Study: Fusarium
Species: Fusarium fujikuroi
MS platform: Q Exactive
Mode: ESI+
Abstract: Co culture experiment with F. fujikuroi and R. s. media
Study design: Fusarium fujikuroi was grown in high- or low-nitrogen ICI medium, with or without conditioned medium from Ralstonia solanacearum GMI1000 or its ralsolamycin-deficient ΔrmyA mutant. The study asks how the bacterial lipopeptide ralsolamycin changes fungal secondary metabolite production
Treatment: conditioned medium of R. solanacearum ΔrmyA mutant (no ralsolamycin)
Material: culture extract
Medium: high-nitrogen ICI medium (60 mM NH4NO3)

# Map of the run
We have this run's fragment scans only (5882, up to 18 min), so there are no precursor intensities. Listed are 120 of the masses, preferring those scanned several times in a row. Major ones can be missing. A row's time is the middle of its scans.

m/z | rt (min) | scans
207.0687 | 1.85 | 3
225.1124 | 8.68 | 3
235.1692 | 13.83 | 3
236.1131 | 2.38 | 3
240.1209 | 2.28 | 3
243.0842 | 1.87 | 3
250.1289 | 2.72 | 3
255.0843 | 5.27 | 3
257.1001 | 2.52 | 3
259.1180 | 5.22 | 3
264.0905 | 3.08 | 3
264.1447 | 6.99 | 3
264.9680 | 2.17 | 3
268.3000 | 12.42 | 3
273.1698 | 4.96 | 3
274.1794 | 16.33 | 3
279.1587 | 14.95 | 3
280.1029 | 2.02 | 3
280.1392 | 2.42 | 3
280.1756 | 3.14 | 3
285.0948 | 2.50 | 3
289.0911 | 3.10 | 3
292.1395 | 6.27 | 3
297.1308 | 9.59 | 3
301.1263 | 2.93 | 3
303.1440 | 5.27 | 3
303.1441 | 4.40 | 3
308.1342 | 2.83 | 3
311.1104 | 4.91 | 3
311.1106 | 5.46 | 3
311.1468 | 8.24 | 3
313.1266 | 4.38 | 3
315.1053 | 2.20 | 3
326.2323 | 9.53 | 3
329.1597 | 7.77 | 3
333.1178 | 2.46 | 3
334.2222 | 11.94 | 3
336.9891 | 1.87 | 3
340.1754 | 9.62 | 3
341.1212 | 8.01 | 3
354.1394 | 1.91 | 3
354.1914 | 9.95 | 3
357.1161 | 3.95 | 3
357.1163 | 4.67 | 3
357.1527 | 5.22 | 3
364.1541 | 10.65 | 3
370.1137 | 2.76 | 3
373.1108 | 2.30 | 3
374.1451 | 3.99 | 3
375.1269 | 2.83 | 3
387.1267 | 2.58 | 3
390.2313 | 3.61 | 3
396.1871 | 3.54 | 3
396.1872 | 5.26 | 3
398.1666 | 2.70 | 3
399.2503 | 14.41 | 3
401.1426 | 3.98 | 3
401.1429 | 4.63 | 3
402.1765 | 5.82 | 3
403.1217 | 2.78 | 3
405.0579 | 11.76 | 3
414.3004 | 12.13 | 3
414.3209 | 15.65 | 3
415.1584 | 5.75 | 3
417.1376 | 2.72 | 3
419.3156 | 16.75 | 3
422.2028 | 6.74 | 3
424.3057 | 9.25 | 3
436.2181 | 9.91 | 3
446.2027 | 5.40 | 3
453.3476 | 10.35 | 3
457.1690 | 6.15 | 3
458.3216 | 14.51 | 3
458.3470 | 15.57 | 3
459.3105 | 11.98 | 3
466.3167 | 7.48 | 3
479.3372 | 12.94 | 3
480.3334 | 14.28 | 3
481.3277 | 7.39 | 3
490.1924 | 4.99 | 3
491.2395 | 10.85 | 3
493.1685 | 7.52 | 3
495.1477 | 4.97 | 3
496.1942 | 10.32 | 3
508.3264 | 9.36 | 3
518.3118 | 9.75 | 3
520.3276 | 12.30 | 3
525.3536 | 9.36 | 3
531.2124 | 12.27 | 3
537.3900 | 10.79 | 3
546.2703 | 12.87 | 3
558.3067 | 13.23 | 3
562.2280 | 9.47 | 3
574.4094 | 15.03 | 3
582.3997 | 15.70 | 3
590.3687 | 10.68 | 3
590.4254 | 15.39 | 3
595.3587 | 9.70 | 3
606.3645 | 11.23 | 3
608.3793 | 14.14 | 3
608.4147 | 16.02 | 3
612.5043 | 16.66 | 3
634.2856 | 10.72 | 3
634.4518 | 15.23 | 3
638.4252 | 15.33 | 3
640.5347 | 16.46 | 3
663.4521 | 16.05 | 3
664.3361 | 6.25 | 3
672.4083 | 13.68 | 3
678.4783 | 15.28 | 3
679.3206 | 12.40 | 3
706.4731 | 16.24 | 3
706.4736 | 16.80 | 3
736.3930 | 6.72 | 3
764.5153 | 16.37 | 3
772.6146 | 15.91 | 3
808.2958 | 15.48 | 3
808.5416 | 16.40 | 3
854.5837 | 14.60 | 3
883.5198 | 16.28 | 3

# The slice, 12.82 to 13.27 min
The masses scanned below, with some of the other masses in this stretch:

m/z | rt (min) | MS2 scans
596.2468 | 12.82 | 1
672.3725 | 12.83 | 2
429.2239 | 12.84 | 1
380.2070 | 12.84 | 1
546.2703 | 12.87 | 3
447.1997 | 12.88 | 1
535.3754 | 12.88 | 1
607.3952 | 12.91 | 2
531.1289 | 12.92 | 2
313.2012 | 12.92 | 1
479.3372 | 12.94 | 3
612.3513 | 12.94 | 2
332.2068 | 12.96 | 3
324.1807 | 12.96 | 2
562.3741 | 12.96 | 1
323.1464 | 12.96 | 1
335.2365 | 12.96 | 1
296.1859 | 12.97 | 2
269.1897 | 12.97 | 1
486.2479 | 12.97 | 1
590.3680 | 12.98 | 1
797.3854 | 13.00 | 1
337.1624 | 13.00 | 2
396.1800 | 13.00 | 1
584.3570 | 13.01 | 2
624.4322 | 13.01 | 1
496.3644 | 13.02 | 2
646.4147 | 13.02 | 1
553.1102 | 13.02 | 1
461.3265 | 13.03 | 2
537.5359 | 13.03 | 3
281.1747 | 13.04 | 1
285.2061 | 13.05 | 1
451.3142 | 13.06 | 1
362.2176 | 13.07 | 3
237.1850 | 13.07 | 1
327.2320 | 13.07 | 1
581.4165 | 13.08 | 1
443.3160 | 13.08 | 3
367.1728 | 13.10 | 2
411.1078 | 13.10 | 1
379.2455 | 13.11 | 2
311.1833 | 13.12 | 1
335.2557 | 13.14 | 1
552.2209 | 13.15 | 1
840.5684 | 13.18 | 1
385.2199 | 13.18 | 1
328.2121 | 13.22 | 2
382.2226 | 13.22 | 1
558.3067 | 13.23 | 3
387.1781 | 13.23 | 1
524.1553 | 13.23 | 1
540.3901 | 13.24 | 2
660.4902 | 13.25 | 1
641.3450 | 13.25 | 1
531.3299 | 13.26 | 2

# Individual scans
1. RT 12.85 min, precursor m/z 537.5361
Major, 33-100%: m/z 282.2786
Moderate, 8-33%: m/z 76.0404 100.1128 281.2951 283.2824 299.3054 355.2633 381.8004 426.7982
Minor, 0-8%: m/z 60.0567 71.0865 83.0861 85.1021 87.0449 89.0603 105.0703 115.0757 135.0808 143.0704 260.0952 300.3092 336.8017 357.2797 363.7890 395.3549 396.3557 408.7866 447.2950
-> Tentative composition C34H69N2O2+.
Peaks: 299.3054: C18H39N2O+ | 282.2786: C18H36NO+ | 281.2951: C18H37N2+ | 135.0808: C9H11O+ | 115.0757: C6H11O2+ | 105.0703: C8H9+ | 100.1128: C6H14N+ | 87.0449: C4H7O2+ | 85.1021: C6H13+ | 83.0861: C6H11+ | 76.0404: C2H6NO2+ | 71.0865: C5H11+
Structure candidates for C34H68N2O2 [M+H]+, most likely first: N-[2-(hexadecanoylamino)ethyl]hexadecanamide, CCCCCCCCCCCCCCCC(=O)NCCNC(=O)CCCCCCCCCCCCCCC, p=0.30 | 2-hexyl-N-[2-(2-hexyldecanoylamino)ethyl]decanamide, CCCCCCCCC(CCCCCC)C(=O)NCCNC(=O)C(CCCCCC)CCCCCCCC, p=0.04 | something else, p=0.66

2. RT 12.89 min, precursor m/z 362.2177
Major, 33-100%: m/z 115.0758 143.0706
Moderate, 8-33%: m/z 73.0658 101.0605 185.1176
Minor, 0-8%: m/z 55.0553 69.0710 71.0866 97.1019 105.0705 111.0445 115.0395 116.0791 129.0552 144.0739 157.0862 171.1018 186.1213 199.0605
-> C17H32NO7+; most likely C17H28O7 as [M+NH4]+. No structure assigned.
Peaks: 185.1176: C10H17O3+ | 129.0552: C6H9O3+ | 115.0758: C6H11O2+ | 115.0395: C5H7O3+ | 105.0705: C8H9+ | 101.0605: C5H9O2+ | 97.1019: C7H13+ | 73.0658: C4H9O+ | 71.0866: C5H11+ | 69.0710: C5H9+

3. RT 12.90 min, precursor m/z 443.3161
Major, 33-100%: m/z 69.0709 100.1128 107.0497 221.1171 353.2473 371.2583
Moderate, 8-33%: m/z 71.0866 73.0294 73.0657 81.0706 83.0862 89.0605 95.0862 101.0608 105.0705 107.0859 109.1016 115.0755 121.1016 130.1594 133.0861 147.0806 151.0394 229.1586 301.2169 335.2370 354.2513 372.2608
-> Tentative composition C28H43O4+. Likely class: Steroids and steroid derivatives. A better scan would help confirm this.
Peaks: 371.2583: C24H35O3+ loss of C4H8O | 353.2473: C24H33O2+ loss of C4H10O2 | 301.2169: C20H29O2+ | 229.1586: C16H21O+ | 221.1171: C13H17O3+ | 151.0394: C8H7O3+ | 147.0806: C10H11O+ | 121.1016: C9H13+ | 115.0755: C6H11O2+ | 109.1016: C8H13+ | 107.0859: C8H11+ | 107.0497: C7H7O+ | 105.0705: C8H9+ | 101.0608: C5H9O2+ | 95.0862: C7H11+ | 83.0862: C6H11+ | 81.0706: C6H9+ | 73.0657: C4H9O+ | 73.0294: C3H5O2+ | 71.0866: C5H11+ | 69.0709: C5H9+

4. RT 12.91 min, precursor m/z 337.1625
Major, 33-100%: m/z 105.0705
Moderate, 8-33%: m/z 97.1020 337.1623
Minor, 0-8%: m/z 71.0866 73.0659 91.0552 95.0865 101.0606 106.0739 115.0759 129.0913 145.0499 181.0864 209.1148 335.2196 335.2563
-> C16H26NaO6+; most likely C16H26O6 as [M+Na]+. No structure assigned. This ion alone may not settle the call.
Peaks: 337.1623: C16H26NaO6+ precursor | 209.1148: C10H18NaO3+ | 129.0913: C7H13O2+ | 105.0705: C8H9+ | 97.1020: C7H13+

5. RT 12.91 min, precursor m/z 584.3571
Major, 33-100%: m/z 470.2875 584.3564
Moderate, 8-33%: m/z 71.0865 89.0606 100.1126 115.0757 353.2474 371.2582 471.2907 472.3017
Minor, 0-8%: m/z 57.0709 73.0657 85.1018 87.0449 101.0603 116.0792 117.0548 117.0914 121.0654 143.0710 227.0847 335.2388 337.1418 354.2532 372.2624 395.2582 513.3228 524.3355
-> Low-mass fragments fit 100.1126 C6H14N+, 89.0606 C4H9O2+, 85.1018 C6H13+, 73.0657 C4H9O+, 71.0865 C5H11+, 57.0709 C4H9+. Often a marker: 89.0606 (polyethylene glycol unit); isomers are possible. No confident formula. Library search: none.

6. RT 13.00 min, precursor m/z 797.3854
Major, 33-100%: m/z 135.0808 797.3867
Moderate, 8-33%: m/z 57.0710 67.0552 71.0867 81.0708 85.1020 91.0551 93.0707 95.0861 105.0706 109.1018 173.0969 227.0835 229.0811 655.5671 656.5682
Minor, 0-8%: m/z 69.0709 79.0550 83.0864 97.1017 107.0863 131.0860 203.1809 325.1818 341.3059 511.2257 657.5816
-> Low-mass fragments fit 131.0860 C10H11+, 109.1018 C8H13+, 107.0863 C8H11+, 105.0706 C8H9+, 97.1017 C7H13+, 95.0861 C7H11+, 93.0707 C7H9+, 91.0551 C7H7+, 85.1020 C6H13+, 83.0864 C6H11+, 81.0708 C6H9+, 79.0550 C6H7+, 71.0867 C5H11+, 69.0709 C5H9+, 67.0552 C5H7+, 57.0710 C4H9+. Often a marker: 91.0551 (benzyl or tropylium); isomers are possible. No confident formula. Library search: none.

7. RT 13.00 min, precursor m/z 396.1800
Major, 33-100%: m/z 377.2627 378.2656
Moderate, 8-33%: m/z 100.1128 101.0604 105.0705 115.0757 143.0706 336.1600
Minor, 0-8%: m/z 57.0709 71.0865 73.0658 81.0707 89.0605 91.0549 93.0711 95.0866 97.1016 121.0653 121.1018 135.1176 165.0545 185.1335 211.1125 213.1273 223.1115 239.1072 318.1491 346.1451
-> Tentative composition C23H26NO5+. Some main peaks are unassigned, so the spectrum may be mixed.

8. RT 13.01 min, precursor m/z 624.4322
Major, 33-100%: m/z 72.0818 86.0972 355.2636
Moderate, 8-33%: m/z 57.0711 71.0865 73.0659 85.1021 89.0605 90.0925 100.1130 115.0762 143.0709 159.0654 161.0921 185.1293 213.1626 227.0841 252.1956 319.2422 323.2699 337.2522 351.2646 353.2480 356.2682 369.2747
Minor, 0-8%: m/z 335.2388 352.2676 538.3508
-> C32H58N5O7+; most likely C32H57N5O7 as [M+H]+. No structure assigned.
Peaks: 538.3508: C28H48N3O7+ loss of C4H10N2 | 355.2636: C24H35O2+ | 351.2646: C20H35N2O3+ | 335.2388: C24H31O+ | 323.2699: C19H35N2O2+ | 319.2422: C24H31+ | 185.1293: C9H17N2O2+ | 161.0921: C6H13N2O3+ | 159.0654: C7H11O4+ | 115.0762: C6H11O2+ | 100.1130: C6H14N+ | 90.0925: C4H12NO+ | 86.0972: C5H12N+ | 85.1021: C6H13+ | 73.0659: C4H9O+ | 72.0818: C4H10N+ | 71.0865: C5H11+ | 57.0711: C4H9+

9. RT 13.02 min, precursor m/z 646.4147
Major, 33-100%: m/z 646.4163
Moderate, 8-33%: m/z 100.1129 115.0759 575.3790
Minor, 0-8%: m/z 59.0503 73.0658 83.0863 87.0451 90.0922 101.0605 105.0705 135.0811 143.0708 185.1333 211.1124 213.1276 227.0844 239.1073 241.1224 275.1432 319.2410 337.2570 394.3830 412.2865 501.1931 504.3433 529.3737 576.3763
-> Appears at about the same time as scan 8, and together they fit one molecule, C32H57N5O7, as [M+H]+ there and [M+Na]+ here. That would make the ion C32H57N5NaO7+.
Peaks: 646.4163: C32H57N5NaO7+ precursor | 394.3830: C24H48N3O+ | 337.2570: C16H34N4NaO2+ | 239.1073: C16H15O2+ | 213.1276: C15H17O+ | 211.1124: C15H15O+ | 185.1333: C14H17+ | 135.0811: C9H11O+ | 115.0759: C6H11O2+ | 105.0705: C8H9+ | 101.0605: C5H9O2+ | 100.1129: C6H14N+ | 90.0922: C4H12NO+ | 87.0451: C4H7O2+ | 83.0863: C6H11+ | 73.0658: C4H9O+ | 59.0503: C3H7O+

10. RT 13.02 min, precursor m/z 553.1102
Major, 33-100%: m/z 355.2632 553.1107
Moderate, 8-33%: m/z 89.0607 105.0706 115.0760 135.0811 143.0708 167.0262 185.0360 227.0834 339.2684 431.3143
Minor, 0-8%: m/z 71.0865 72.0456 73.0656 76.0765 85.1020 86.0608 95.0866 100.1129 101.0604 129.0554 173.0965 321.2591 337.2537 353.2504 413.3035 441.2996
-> Low-mass fragments fit 105.0706 C8H9+, 101.0604 C5H9O2+, 100.1129 C6H14N+, 95.0866 C7H11+, 89.0607 C4H9O2+, 86.0608 C4H8NO+, 85.1020 C6H13+, 76.0765 C3H10NO+, 73.0656 C4H9O+, 72.0456 C3H6NO+, 71.0865 C5H11+. Often a marker: 89.0607 (polyethylene glycol unit); isomers are possible. No confident formula. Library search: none.

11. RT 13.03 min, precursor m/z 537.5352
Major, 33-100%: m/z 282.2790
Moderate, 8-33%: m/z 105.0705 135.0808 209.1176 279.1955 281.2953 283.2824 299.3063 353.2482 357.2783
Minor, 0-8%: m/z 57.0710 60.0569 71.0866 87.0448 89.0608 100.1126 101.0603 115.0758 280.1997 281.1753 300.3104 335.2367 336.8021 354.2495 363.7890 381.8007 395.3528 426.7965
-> C34H69N2O2+; most likely C34H68N2O2 as [M+H]+. No structure assigned.
Peaks: 299.3063: C18H39N2O+ | 282.2790: C18H36NO+ | 281.2953: C18H37N2+ | 135.0808: C9H11O+ | 115.0758: C6H11O2+ | 105.0705: C8H9+ | 101.0603: C5H9O2+ | 100.1126: C6H14N+ | 71.0866: C5H11+
Structure candidates for C34H68N2O2 [M+H]+, most likely first: N-[2-(hexadecanoylamino)ethyl]hexadecanamide, CCCCCCCCCCCCCCCC(=O)NCCNC(=O)CCCCCCCCCCCCCCC, p=0.37 | 2-hexyl-N-[2-(2-hexyldecanoylamino)ethyl]decanamide, CCCCCCCCC(CCCCCC)C(=O)NCCNC(=O)C(CCCCCC)CCCCCCCC, p=0.09 | something else, p=0.54

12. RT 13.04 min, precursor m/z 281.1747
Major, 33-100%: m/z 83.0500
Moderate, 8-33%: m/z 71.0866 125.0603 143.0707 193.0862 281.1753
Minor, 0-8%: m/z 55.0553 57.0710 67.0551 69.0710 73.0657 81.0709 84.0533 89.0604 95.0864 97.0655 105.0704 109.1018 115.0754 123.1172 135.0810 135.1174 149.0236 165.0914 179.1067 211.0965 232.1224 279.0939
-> Ion formula C16H25O4+; adduct and structure open.
Peaks: 281.1753: C16H25O4+ precursor | 211.0965: C11H15O4+ loss of C5H10 | 193.0862: C11H13O3+ loss of C5H12O | 179.1067: C11H15O2+ | 165.0914: C10H13O2+ | 149.0236: C8H5O3+ | 125.0603: C7H9O2+ | 109.1018: C8H13+ | 95.0864: C7H11+ | 83.0500: C5H7O+ | 81.0709: C6H9+ | 71.0866: C5H11+ | 57.0710: C4H9+ | 55.0553: C4H7+

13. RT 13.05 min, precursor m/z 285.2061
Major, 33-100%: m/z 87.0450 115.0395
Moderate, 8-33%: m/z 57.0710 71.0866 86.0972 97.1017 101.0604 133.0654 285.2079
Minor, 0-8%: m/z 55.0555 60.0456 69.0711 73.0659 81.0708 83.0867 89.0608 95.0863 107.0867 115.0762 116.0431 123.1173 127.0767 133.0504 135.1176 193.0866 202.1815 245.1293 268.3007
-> Low-mass fragments fit 135.1176 C10H15+, 127.0767 C7H11O2+, 123.1173 C9H15+, 115.0762 C6H11O2+, 115.0395 C5H7O3+, 101.0604 C5H9O2+, 97.1017 C7H13+, 95.0863 C7H11+, 89.0608 C4H9O2+, 87.0450 C4H7O2+, 86.0972 C5H12N+, 83.0867 C6H11+, 81.0708 C6H9+, 73.0659 C4H9O+, 71.0866 C5H11+, 69.0711 C5H9+, 60.0456 C2H6NO+, 57.0710 C4H9+. Often a marker: 86.0972 (leucine or isoleucine immonium); isomers are possible. No confident formula. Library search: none.

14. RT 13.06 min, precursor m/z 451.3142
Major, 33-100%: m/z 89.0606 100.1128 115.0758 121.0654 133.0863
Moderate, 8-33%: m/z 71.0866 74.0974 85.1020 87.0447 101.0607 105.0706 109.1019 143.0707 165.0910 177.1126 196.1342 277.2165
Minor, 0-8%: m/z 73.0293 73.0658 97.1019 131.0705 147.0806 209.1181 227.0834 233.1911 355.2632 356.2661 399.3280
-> Low-mass fragments fit 109.1019 C8H13+, 105.0706 C8H9+, 101.0607 C5H9O2+, 100.1128 C6H14N+, 97.1019 C7H13+, 89.0606 C4H9O2+, 87.0447 C4H7O2+, 85.1020 C6H13+, 74.0974 C4H12N+, 73.0658 C4H9O+, 73.0293 C3H5O2+, 71.0866 C5H11+. Often a marker: 89.0606 (polyethylene glycol unit); isomers are possible. Candidate ion formulas, none certain: C25H43N2O5+, score 0.13. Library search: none.

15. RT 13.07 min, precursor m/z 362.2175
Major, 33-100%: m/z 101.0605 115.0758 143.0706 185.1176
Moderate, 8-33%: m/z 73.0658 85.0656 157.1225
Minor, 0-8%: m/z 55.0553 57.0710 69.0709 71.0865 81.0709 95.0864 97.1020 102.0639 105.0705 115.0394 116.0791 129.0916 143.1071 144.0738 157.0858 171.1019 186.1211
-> C17H32NO7+; most likely C17H28O7 as [M+NH4]+. No structure assigned.
Peaks: 185.1176: C10H17O3+ | 157.1225: C9H17O2+ | 129.0916: C7H13O2+ | 115.0758: C6H11O2+ | 105.0705: C8H9+ | 101.0605: C5H9O2+ | 85.0656: C5H9O+ | 73.0658: C4H9O+ | 71.0865: C5H11+ | 69.0709: C5H9+ | 57.0710: C4H9+

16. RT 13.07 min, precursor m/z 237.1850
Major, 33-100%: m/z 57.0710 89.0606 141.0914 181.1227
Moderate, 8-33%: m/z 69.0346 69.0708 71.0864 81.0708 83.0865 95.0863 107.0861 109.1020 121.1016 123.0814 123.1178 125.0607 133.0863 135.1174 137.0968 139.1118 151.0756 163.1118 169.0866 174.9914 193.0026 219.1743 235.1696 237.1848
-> C15H25O2+; most likely C15H24O2 as [M+H]+. No structure assigned.
Peaks: 237.1848: C15H25O2+ precursor | 219.1743: C15H23O+ loss of H2O | 181.1227: C11H17O2+ loss of C4H8 | 163.1118: C11H15O+ loss of C4H10O | 151.0756: C9H11O2+ loss of C6H14 | 141.0914: C8H13O2+ loss of C7H12 | 139.1118: C9H15O+ loss of C6H10O | 137.0968: C9H13O+ | 135.1174: C10H15+ | 125.0607: C7H9O2+ | 123.1178: C9H15+ | 123.0814: C8H11O+ | 121.1016: C9H13+ | 109.1020: C8H13+ | 107.0861: C8H11+ | 95.0863: C7H11+ | 83.0865: C6H11+ | 81.0708: C6H9+ | 71.0864: C5H11+ | 69.0708: C5H9+ | 69.0346: C4H5O+ | 57.0710: C4H9+

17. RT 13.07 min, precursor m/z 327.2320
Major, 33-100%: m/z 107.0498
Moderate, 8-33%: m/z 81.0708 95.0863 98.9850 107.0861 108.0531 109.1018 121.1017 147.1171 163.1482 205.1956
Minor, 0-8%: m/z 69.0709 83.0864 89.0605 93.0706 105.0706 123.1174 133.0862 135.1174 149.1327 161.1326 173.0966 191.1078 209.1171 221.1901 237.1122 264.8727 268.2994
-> C22H31O2+; most likely C22H30O2 as [M+H]+. No structure assigned.
Peaks: 221.1901: C15H25O+ | 205.1956: C15H25+ | 191.1078: C12H15O2+ | 163.1482: C12H19+ | 149.1327: C11H17+ | 147.1171: C11H15+ | 135.1174: C10H15+ | 123.1174: C9H15+ | 121.1017: C9H13+ | 109.1018: C8H13+ | 107.0861: C8H11+ | 107.0498: C7H7O+ | 105.0706: C8H9+ | 95.0863: C7H11+ | 93.0706: C7H9+ | 83.0864: C6H11+ | 81.0708: C6H9+ | 69.0709: C5H9+

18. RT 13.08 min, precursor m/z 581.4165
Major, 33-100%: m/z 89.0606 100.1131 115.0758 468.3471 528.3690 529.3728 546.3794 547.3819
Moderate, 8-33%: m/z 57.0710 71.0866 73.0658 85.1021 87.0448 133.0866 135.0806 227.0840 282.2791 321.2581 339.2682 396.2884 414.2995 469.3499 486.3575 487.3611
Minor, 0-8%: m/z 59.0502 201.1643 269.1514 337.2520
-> C32H57N2O7+; most likely C32H53NO7 as [M+NH4]+. No structure assigned.
Peaks: 546.3794: C32H52NO6+ loss of H2O + NH3 | 528.3690: C32H50NO5+ loss of 2 H2O + NH3 | 486.3575: C30H48NO4+ | 468.3471: C30H46NO3+ | 396.2884: C23H40O5+• | 337.2520: C19H33N2O3+ | 282.2791: C18H36NO+ | 269.1514: C13H21N2O4+ | 201.1643: C15H21+ | 135.0806: C9H11O+ | 115.0758: C6H11O2+ | 100.1131: C6H14N+ | 87.0448: C4H7O2+ | 85.1021: C6H13+ | 73.0658: C4H9O+ | 71.0866: C5H11+ | 59.0502: C3H7O+ | 57.0710: C4H9+

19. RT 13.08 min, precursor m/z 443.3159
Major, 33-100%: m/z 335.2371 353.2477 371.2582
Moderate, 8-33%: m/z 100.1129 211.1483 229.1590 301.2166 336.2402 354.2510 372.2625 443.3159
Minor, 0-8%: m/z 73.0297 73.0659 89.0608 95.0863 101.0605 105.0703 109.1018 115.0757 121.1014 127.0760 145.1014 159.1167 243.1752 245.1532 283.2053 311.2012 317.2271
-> Ion formula C28H43O4+; adduct and structure open. Likely class: Steroids and steroid derivatives.
Peaks: 443.3159: C28H43O4+ precursor | 371.2582: C24H35O3+ loss of C4H8O | 353.2477: C24H33O2+ loss of C4H10O2 | 311.2012: C21H27O2+ | 301.2166: C20H29O2+ | 283.2053: C20H27O+ | 245.1532: C16H21O2+ | 243.1752: C17H23O+ | 229.1590: C16H21O+ | 211.1483: C16H19+ | 159.1167: C12H15+ | 127.0760: C7H11O2+ | 121.1014: C9H13+ | 115.0757: C6H11O2+ | 109.1018: C8H13+ | 105.0703: C8H9+ | 101.0605: C5H9O2+ | 95.0863: C7H11+ | 73.0659: C4H9O+ | 73.0297: C3H5O2+

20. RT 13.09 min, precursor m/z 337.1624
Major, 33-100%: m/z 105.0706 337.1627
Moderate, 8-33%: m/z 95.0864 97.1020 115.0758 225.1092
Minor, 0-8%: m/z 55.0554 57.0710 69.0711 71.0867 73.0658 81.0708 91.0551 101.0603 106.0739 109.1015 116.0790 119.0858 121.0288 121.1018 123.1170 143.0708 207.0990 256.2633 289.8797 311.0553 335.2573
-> Tentative composition C16H26NaO6+. A better scan would help confirm this.
Peaks: 337.1627: C16H26NaO6+ precursor | 225.1092: C10H18NaO4+ | 121.1018: C9H13+ | 119.0858: C9H11+ | 115.0758: C6H11O2+ | 109.1015: C8H13+ | 105.0706: C8H9+ | 101.0603: C5H9O2+ | 97.1020: C7H13+ | 95.0864: C7H11+ | 91.0551: C7H7+ | 81.0708: C6H9+ | 69.0711: C5H9+ | 55.0554: C4H7+

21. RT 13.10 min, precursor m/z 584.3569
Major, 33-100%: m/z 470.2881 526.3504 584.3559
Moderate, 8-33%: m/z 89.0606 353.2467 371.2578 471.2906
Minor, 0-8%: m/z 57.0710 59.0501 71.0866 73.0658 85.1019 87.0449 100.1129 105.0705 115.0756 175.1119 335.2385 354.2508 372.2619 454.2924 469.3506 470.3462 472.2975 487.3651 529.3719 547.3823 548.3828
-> Low-mass fragments fit 100.1129 C6H14N+, 89.0606 C4H9O2+, 87.0449 C4H7O2+, 85.1019 C6H13+, 71.0866 C5H11+, 59.0501 C3H7O+, 57.0710 C4H9+. Often a marker: 89.0606 (polyethylene glycol unit); isomers are possible. No confident formula. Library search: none.

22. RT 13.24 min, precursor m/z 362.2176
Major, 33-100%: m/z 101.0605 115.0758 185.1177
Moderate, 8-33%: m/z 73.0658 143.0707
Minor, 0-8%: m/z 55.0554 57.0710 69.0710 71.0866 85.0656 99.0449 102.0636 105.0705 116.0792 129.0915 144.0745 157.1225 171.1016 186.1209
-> C17H32NO7+; most likely C17H28O7 as [M+NH4]+. No structure assigned.
Peaks: 185.1177: C10H17O3+ | 157.1225: C9H17O2+ | 115.0758: C6H11O2+ | 105.0705: C8H9+ | 101.0605: C5H9O2+ | 85.0656: C5H9O+ | 73.0658: C4H9O+ | 57.0710: C4H9+

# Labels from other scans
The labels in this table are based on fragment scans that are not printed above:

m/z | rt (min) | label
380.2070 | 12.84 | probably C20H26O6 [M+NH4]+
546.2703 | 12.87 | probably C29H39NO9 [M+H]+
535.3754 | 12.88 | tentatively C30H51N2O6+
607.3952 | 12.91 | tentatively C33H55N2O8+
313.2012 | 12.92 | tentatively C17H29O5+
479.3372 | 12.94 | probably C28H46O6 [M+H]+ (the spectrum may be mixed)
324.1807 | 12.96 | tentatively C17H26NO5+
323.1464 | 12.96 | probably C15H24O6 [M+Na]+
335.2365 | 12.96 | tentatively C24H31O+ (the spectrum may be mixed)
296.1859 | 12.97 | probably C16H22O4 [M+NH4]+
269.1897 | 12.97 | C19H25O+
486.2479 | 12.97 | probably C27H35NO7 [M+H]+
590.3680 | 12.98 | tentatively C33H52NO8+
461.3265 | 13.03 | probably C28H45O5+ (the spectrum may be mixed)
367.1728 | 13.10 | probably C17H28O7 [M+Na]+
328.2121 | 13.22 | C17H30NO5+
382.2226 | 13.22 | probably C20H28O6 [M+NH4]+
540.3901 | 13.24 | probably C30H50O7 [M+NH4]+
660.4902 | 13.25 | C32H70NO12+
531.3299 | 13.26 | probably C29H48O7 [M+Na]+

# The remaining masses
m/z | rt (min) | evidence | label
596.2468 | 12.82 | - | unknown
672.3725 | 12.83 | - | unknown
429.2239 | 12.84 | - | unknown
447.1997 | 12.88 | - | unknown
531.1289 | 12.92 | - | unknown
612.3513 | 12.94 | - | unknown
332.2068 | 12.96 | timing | probably [M+NH4]+ of the molecule that gives 337.1624 (C16H26O6)
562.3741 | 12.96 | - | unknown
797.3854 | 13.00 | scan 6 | unknown
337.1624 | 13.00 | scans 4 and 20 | probably C16H26O6 [M+Na]+
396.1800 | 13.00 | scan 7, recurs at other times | tentatively C23H26NO5+ (the spectrum may be mixed) (perhaps background, or a peak's tail)
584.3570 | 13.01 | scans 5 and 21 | unknown
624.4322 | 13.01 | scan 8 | probably C32H57N5O7 [M+H]+
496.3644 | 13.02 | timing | probably [M+NH4]+ of the molecule that gives 479.3372 (C28H46O6)
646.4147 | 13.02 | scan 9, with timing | probably [M+Na]+ of the molecule that gives 624.4322 (C32H57N5O7)
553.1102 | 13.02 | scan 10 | unknown
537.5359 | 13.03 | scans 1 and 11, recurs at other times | probably C34H68N2O2 [M+H]+ (perhaps background, or a peak's tail)
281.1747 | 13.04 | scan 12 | C16H25O4+
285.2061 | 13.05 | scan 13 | unknown
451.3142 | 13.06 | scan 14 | unknown
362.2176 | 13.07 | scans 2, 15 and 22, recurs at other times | probably C17H28O7 [M+NH4]+ (perhaps background, or a peak's tail)
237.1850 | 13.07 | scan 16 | probably C15H24O2 [M+H]+
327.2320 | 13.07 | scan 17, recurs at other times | probably C22H30O2 [M+H]+ (perhaps background, or a peak's tail)
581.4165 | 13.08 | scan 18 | probably C32H53NO7 [M+NH4]+
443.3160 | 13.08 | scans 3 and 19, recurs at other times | tentatively C28H43O4+ (perhaps background, or a peak's tail)
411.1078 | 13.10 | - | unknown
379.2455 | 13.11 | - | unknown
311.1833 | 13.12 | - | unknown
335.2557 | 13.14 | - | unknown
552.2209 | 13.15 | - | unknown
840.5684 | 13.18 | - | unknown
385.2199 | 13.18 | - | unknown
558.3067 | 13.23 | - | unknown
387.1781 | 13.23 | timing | probably [M+Na]+ of the molecule that gives 382.2226 (C20H28O6)
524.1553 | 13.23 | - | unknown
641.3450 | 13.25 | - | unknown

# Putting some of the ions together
- At 12.94 min, 2 masses probably come from one molecule, C28H46O6: 479.3372 [M+H]+ and 496.3644 [M+NH4]+.
- At 13.00 min, 2 masses probably come from one molecule, C16H26O6: 337.1624 [M+Na]+ and 332.2068 [M+NH4]+.
- At 13.01 min, 2 masses probably come from one molecule, C32H57N5O7: 624.4322 [M+H]+ and 646.4147 [M+Na]+.
- At 13.22 min, 2 masses probably come from one molecule, C20H28O6: 382.2226 [M+NH4]+ and 387.1781 [M+Na]+.